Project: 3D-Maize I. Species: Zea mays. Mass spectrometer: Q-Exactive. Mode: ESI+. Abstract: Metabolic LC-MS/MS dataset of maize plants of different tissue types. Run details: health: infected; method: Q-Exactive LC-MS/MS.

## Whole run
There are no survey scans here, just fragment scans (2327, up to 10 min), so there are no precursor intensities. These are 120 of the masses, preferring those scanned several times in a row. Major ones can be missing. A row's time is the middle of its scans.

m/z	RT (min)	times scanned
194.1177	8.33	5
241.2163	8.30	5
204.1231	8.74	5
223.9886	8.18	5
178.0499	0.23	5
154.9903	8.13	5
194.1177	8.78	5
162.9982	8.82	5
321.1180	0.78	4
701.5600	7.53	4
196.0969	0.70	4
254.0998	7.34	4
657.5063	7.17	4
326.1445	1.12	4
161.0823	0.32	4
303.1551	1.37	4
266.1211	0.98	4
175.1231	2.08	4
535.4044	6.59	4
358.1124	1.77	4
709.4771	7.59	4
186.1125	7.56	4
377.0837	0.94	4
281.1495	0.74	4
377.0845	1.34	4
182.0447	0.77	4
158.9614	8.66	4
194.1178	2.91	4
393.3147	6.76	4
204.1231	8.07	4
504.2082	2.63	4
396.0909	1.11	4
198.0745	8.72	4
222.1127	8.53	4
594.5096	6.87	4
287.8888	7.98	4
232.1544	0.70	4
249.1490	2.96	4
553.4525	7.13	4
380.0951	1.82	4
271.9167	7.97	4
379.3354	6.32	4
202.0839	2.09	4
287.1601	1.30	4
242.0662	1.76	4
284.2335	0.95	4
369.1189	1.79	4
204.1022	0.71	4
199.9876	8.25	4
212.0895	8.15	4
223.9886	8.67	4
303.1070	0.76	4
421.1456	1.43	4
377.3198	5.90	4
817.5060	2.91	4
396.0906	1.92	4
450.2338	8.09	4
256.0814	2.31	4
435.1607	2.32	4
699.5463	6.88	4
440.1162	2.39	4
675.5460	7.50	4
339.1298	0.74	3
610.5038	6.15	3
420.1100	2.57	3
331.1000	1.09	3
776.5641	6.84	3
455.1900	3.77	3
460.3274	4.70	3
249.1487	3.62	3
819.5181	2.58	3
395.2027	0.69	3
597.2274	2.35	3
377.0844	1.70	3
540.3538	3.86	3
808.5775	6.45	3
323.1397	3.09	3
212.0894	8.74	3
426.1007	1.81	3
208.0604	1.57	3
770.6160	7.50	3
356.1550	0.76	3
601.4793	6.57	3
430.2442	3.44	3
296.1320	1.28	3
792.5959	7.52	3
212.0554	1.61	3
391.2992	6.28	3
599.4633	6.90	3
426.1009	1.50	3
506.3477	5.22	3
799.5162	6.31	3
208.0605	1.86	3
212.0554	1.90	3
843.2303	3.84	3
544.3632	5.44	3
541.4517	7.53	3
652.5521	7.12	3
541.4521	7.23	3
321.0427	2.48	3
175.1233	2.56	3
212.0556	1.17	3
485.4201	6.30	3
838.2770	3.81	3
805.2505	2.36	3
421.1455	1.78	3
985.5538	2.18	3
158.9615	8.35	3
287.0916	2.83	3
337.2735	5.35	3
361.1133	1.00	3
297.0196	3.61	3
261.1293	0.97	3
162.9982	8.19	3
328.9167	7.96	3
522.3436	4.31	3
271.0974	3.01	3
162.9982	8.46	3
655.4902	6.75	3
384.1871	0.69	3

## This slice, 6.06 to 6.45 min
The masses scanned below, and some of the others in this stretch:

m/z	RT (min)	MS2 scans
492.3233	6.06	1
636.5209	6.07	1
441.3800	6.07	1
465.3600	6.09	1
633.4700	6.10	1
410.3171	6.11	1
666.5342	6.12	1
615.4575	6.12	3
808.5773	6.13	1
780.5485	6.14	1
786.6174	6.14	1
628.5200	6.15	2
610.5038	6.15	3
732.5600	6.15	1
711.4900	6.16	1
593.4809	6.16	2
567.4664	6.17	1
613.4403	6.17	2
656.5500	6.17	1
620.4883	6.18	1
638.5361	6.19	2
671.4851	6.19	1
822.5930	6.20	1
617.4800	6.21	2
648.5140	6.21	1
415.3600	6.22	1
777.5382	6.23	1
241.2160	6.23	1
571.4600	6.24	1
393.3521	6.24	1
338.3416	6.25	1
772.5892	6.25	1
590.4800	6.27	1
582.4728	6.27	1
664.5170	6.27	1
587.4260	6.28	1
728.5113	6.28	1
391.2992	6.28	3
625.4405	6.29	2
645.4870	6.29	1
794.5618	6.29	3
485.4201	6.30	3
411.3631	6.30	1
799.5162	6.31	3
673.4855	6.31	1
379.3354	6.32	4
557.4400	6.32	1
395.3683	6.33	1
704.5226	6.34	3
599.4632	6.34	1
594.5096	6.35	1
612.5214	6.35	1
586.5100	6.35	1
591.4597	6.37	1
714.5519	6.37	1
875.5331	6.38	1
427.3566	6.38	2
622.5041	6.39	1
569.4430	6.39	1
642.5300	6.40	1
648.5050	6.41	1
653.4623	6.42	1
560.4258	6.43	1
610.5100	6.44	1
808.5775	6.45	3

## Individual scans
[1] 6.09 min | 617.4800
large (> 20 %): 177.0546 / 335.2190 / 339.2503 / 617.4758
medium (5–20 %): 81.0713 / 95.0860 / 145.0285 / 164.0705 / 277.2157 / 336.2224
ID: By mass alone: 95.0860 C7H11+.

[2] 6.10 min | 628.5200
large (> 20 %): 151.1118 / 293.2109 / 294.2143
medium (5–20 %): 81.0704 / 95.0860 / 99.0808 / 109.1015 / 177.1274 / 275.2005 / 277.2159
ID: By mass alone: 109.1015 C8H13+, 99.0808 C6H11O+, 95.0860 C7H11+, 81.0704 C6H9+.

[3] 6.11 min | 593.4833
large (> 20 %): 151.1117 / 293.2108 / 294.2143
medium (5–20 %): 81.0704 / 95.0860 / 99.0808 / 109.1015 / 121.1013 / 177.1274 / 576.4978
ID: By mass alone: 121.1013 C9H13+, 109.1015 C8H13+, 99.0808 C6H11O+, 95.0860 C7H11+, 81.0704 C6H9+.

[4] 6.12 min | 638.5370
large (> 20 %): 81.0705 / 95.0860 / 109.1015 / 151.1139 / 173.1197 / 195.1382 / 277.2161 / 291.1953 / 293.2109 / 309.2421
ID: Ion formula probably C38H72NO6+. Confidence 0.70.
Fragment ions: 81.0705 C6H9+ | 95.0860 C7H11+ | 109.1015 C8H13+ | 173.1197 C12H15N+• | 195.1382 C12H19O2+ | 277.2161 C18H29O2+ | 291.1953 C18H27O3+ | 293.2109 C18H29O3+ | 309.2421 C19H33O3+

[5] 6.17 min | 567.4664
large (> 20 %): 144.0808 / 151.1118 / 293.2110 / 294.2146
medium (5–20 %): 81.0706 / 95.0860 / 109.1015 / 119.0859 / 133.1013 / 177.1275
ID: By mass alone: 144.0808 C10H10N+, 133.1013 C10H13+, 119.0859 C9H11+, 109.1015 C8H13+, 95.0860 C7H11+, 81.0706 C6H9+.

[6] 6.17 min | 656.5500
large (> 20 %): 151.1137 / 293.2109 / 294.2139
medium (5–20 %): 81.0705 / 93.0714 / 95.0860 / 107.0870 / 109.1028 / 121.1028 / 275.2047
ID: By mass alone: 95.0860 C7H11+, 81.0705 C6H9+.

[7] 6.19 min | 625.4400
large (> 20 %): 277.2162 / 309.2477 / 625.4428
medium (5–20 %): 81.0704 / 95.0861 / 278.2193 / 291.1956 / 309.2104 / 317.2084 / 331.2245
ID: By mass alone: 95.0861 C7H11+, 81.0704 C6H9+.

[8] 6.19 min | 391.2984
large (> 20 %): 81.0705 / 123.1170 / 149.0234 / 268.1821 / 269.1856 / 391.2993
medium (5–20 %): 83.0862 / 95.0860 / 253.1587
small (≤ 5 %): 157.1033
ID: By mass alone: 123.1170 C9H15+, 95.0860 C7H11+, 83.0862 C6H11+, 81.0705 C6H9+. Tentative formulas, best first: C28H39O+, score 0.46.

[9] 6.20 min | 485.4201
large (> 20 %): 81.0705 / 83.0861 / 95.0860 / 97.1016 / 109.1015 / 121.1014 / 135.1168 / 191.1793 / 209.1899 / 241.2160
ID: Likely formula C29H56O5 ([M+H]+, ion C29H57O5+). Confidence 0.71.
Fragment ions: 81.0705 C6H9+ | 83.0861 C6H11+ | 95.0860 C7H11+ | 97.1016 C7H13+ | 109.1015 C8H13+ | 121.1014 C9H13+ | 135.1168 C10H15+ | 191.1793 C14H23+ | 209.1899 C14H25O+ | 241.2160 C15H29O2+
Candidates for C29H56O5 [M+H]+, with the chance of each: CCCCCCCCCCCC(O)CC(=O)OC(CCCCCCCCCCC)CC(=O)OC (in silico) (11%) | not listed (89%)

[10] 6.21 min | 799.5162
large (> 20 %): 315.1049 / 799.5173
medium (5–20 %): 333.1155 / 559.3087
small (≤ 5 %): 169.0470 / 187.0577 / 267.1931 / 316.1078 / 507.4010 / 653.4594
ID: Ion formula probably C41H76NaO13+. Confidence 0.68.
Fragment ions: 169.0470 C6H10NaO4+ | 187.0577 C6H12NaO5+ | 267.1931 C14H28NaO3+ | 315.1049 C12H20NaO8+ | 333.1155 C12H22NaO9+ | 507.4010 C29H56NaO5+ | 559.3087 C26H48NaO11+ | 653.4594 C35H66NaO9+ loss of C6H10O4 | 799.5173 C41H76NaO13+ precursor

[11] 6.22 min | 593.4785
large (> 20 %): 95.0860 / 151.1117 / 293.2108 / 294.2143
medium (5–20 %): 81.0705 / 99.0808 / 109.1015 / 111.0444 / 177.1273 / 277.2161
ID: Ion formula probably C36H65O6+. This ion alone may not settle the call. Confidence 0.72.
Fragment ions: 81.0705 C6H9+ | 95.0860 C7H11+ | 99.0808 C6H11O+ | 109.1015 C8H13+ | 111.0444 C6H7O2+ | 151.1117 C10H15O+ | 177.1273 C12H17O+ | 277.2161 C18H29O2+ | 293.2108 C18H29O3+

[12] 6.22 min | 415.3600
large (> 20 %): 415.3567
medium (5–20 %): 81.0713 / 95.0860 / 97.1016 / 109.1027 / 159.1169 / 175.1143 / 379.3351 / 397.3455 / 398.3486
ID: By mass alone: 159.1169 C12H15+, 97.1016 C7H13+, 95.0860 C7H11+.

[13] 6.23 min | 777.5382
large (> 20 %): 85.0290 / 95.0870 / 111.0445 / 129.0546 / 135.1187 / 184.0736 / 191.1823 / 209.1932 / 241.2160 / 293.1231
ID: By mass alone: 111.0445 C6H7O2+, 85.0290 C4H5O2+.

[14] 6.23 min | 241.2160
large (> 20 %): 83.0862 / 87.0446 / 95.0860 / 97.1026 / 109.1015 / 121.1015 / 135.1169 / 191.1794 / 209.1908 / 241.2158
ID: Likely formula C15H28O2 ([M+H]+, ion C15H29O2+). Confidence 0.71. Likely class: Fatty Acyls.
Fragment ions: 83.0862 C6H11+ loss of C9H18O2 | 87.0446 C4H7O2+ loss of C11H22 | 95.0860 C7H11+ loss of C8H18O2 | 109.1015 C8H13+ loss of C7H16O2 | 121.1015 C9H13+ | 191.1794 C14H23+ | 209.1908 C14H25O+ loss of CH4O | 241.2158 C15H29O2+ precursor

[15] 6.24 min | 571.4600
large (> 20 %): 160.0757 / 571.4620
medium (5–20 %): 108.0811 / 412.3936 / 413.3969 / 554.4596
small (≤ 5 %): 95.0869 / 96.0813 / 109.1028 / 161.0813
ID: By mass alone: 108.0811 C7H10N+, 96.0813 C6H10N+.

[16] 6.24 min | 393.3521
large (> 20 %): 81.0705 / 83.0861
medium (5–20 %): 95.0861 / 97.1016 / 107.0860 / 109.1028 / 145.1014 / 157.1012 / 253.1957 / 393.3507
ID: Ion formula probably C29H45+. Confidence 0.83.
Fragment ions: 81.0705 C6H9+ | 83.0861 C6H11+ | 95.0861 C7H11+ | 97.1016 C7H13+ | 107.0860 C8H11+ | 145.1014 C11H13+ | 157.1012 C12H13+ | 253.1957 C19H25+ loss of C10H20 | 393.3507 C29H45+ precursor
Candidates, with the chance of each: 7alpha-Hydroxystigmasterol, CCC(C=CC(C)C1CCC2C3C(O)C=C4CC(O)CCC4(C)C3CCC12C)C(C)C as [M+H-2H2O]+ (8%) | CCC(C=CC(C)C1CCC2C3C=CC4=CC=CCC4(C)C3CCC12C)C(C)C as [M+H]+ (5%) | CCC(C=CC(C)C1CCC2C3CC=C4CC(O)CC(O)C4(C)C3CCC12C)C(C)C as [M+H-2H2O]+ (5%) | not listed (82%)

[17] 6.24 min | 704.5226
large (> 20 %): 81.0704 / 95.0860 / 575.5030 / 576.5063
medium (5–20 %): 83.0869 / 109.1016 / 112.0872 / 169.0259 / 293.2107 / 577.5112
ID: Likely formula C38H71O8P ([M+NH4]+, ion C38H75NO8P+). Confidence 0.95. Likely class: Glycerophospholipids.
Fragment ions: 81.0704 C6H9+ | 95.0860 C7H11+ | 109.1016 C8H13+ | 169.0259 C4H10O5P+ | 293.2107 C18H29O3+ | 575.5030 C37H67O4+

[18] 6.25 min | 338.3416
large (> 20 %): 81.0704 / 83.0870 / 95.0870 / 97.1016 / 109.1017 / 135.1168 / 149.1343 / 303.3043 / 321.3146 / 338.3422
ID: Ion formula C22H44NO+; adduct and structure open. A better scan would help confirm this.

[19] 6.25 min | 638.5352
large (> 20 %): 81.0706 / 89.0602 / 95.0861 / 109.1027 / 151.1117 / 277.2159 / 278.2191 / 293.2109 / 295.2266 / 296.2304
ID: Ion formula probably C38H72NO6+.
Fragment ions: 81.0706 C6H9+ | 95.0861 C7H11+ | 151.1117 C10H15O+ | 277.2159 C18H29O2+ | 293.2109 C18H29O3+ | 295.2266 C18H31O3+

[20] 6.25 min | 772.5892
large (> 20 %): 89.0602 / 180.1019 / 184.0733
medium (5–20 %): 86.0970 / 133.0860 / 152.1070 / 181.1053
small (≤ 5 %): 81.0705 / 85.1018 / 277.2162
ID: By mass alone: 133.0860 C6H13O3+, 89.0602 C4H9O2+, 86.0970 C5H12N+. Often a marker: 89.0602 (polyethylene glycol unit); isomers are possible.

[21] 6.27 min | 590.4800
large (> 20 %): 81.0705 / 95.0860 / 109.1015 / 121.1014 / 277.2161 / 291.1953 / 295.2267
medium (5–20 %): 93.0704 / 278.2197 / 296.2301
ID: By mass alone: 121.1014 C9H13+, 109.1015 C8H13+, 95.0860 C7H11+, 93.0704 C7H9+, 81.0705 C6H9+. Tentative formulas, best first: C36H64NO5+, score 0.34.

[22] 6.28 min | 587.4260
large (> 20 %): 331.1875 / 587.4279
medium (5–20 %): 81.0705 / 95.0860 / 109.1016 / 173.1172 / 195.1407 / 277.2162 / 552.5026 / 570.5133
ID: By mass alone: 109.1016 C8H13+, 95.0860 C7H11+, 81.0705 C6H9+.

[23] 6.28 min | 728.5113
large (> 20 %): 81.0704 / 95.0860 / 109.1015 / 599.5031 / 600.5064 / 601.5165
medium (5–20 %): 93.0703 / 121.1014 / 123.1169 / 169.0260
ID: By mass alone: 123.1169 C9H15+, 121.1014 C9H13+, 109.1015 C8H13+, 95.0860 C7H11+, 93.0703 C7H9+, 81.0704 C6H9+.

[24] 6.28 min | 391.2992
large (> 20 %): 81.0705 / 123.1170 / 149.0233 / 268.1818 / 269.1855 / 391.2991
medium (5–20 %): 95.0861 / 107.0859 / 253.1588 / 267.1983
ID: By mass alone: 123.1170 C9H15+, 107.0859 C8H11+, 95.0861 C7H11+, 81.0705 C6H9+.

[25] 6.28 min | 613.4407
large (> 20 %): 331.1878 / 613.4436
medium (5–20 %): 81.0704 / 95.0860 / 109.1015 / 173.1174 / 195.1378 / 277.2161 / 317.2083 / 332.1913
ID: By mass alone: 109.1015 C8H13+, 95.0860 C7H11+, 81.0704 C6H9+. Tentative formulas, best first: C33H61N2O8+, score 0.15.

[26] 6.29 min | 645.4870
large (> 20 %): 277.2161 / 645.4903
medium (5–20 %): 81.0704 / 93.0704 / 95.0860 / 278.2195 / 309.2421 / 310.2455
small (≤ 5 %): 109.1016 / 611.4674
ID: By mass alone: 109.1016 C8H13+, 95.0860 C7H11+, 93.0704 C7H9+, 81.0704 C6H9+.

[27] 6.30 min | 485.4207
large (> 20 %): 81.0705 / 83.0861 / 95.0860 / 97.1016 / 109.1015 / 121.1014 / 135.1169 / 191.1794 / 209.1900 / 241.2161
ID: Likely formula C29H56O5 ([M+H]+, ion C29H57O5+). Confidence 0.71.
Fragment ions: 81.0705 C6H9+ | 83.0861 C6H11+ | 95.0860 C7H11+ | 97.1016 C7H13+ | 109.1015 C8H13+ | 121.1014 C9H13+ | 135.1169 C10H15+ | 191.1794 C14H23+ | 209.1900 C14H25O+ | 241.2161 C15H29O2+
Candidates for C29H56O5 [M+H]+, with the chance of each: CCCCCCCCCCCC(O)CC(=O)OC(CCCCCCCCCCC)CC(=O)OC (in silico) (11%) | not listed (89%)

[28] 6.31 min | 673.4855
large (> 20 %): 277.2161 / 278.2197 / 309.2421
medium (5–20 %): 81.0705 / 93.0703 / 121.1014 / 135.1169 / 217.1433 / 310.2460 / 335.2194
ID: By mass alone: 135.1169 C10H15+, 121.1014 C9H13+, 93.0703 C7H9+, 81.0705 C6H9+.

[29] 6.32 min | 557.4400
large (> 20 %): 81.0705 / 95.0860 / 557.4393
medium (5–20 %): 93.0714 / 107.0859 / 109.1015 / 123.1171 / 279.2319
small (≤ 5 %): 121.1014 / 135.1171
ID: Tentatively CCCCCCCCCCCCCCCCCCOCCOCCOCCOCCOCCOCCO or a related isomer (C30H62O7, [M+Na]+). Confidence 0.52. Likely class: Organooxygen compounds. This ion alone may not settle the call.
Fragment ions: 81.0705 C6H9+ | 95.0860 C7H11+ | 107.0859 C8H11+ | 109.1015 C8H13+ | 121.1014 C9H13+ | 123.1171 C9H15+ | 135.1171 C10H15+ | 279.2319 C18H31O2+ | 557.4393 C30H62NaO7+ precursor

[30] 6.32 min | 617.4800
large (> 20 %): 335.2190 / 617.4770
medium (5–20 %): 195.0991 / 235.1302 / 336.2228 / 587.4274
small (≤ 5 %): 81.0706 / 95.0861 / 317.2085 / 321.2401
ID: By mass alone: 95.0861 C7H11+, 81.0706 C6H9+.

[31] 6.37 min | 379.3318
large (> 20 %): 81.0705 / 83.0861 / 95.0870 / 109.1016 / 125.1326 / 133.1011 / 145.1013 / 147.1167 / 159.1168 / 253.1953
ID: By mass alone: 159.1168 C12H15+, 147.1167 C11H15+, 145.1013 C11H13+, 133.1011 C10H13+, 125.1326 C9H17+, 109.1016 C8H13+, 83.0861 C6H11+, 81.0705 C6H9+. Tentative formulas, best first: C23H43N2O2+, score 0.47.

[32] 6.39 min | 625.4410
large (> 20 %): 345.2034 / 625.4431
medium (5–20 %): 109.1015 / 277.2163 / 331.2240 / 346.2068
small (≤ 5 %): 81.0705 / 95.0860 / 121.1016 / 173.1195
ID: Ion formula probably C34H61N2O8+. Confidence 0.55.
Fragment ions: 81.0705 C6H9+ | 95.0860 C7H11+ | 109.1015 C8H13+ | 121.1016 C9H13+ | 173.1195 C12H15N+• | 277.2163 C18H29O2+ | 331.2240 C16H31N2O5+ | 345.2034 C16H29N2O6+ | 625.4431 C34H61N2O8+ precursor

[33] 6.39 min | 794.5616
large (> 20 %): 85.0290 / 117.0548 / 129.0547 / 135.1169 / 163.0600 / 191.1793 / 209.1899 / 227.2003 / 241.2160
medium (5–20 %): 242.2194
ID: Likely formula C41H76O13 ([M+NH4]+, ion C41H80NO13+). Confidence 0.99.
Fragment ions: 85.0290 C4H5O2+ | 117.0548 C5H9O3+ | 129.0547 C6H9O3+ | 135.1169 C10H15+ | 163.0600 C6H11O5+ | 191.1793 C14H23+ | 209.1899 C14H25O+ | 227.2003 C14H27O2+ | 241.2160 C15H29O2+

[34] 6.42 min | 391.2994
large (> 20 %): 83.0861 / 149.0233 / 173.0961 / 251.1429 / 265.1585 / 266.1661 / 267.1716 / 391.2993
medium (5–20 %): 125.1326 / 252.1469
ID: By mass alone: 125.1326 C9H17+, 83.0861 C6H11+.

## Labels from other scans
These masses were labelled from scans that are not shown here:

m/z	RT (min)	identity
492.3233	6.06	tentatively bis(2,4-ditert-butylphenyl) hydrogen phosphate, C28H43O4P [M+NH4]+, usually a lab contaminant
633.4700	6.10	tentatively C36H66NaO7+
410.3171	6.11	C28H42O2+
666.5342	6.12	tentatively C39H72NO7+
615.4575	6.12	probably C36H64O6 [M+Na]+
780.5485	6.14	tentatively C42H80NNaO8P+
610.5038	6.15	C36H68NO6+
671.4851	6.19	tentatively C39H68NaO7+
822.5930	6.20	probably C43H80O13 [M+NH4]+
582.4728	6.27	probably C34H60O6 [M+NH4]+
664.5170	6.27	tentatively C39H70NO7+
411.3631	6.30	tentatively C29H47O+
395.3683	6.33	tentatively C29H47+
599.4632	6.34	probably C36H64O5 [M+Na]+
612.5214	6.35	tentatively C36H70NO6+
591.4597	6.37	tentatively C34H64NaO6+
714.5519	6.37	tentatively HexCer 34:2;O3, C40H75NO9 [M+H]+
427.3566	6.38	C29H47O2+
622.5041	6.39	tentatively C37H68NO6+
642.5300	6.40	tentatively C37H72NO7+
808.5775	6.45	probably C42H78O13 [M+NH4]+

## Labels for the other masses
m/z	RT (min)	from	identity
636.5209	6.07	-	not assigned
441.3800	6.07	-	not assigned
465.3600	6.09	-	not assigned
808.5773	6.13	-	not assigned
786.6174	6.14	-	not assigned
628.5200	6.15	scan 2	not assigned
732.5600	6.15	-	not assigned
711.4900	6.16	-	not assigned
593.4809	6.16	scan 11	tentatively C36H65O6+
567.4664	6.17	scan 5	not assigned
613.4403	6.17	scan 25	not assigned
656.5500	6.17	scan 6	not assigned
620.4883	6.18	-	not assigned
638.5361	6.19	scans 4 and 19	tentatively C38H72NO6+
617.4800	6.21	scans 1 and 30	not assigned
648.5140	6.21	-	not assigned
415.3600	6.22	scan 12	not assigned
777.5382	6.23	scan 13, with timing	probably [M+H]+ of the molecule that gives 794.5618 (C41H76O13)
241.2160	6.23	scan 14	probably C15H28O2 [M+H]+
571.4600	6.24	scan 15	not assigned
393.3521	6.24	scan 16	tentatively C29H45+
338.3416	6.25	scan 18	probably C22H44NO+
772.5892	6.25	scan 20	not assigned
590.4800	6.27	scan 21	not assigned
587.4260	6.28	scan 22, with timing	probably [M+Na]+ of the molecule that gives 582.4728 (C34H60O6)
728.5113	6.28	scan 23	not assigned
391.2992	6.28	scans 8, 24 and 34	not assigned
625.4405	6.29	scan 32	tentatively C34H61N2O8+
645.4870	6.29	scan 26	not assigned
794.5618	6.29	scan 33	probably C41H76O13 [M+NH4]+
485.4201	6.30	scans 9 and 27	probably C29H56O5 [M+H]+
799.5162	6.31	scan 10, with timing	probably [M+Na]+ of the molecule that gives 794.5618 (C41H76O13)
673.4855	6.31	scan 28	not assigned
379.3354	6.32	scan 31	not assigned
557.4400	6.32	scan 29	tentatively CCCCCCCCCCCCCCCCCCOCCOCCOCCOCCOCCOCCO or an isomer, C30H62O7 [M+Na]+, usually a lab contaminant
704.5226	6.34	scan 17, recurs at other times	probably C38H71O8P [M+NH4]+ (perhaps background, or a peak's tail)
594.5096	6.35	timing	probably [M+NH4]+ of the molecule that gives 599.4632 (C36H64O5)
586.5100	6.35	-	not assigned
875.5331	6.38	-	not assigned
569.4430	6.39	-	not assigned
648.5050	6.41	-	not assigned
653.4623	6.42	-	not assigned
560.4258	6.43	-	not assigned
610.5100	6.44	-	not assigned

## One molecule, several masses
- At 6.27 min, 2 masses probably come from one molecule, C34H60O6: 582.4728 [M+NH4]+ and 587.4260 [M+Na]+.
- At 6.29 min, 3 masses probably come from one molecule, C41H76O13: 794.5618 [M+NH4]+, 777.5382 [M+H]+ and 799.5162 [M+Na]+.
- At 6.34 min, 2 masses probably come from one molecule, C36H64O5: 599.4632 [M+Na]+ and 594.5096 [M+NH4]+.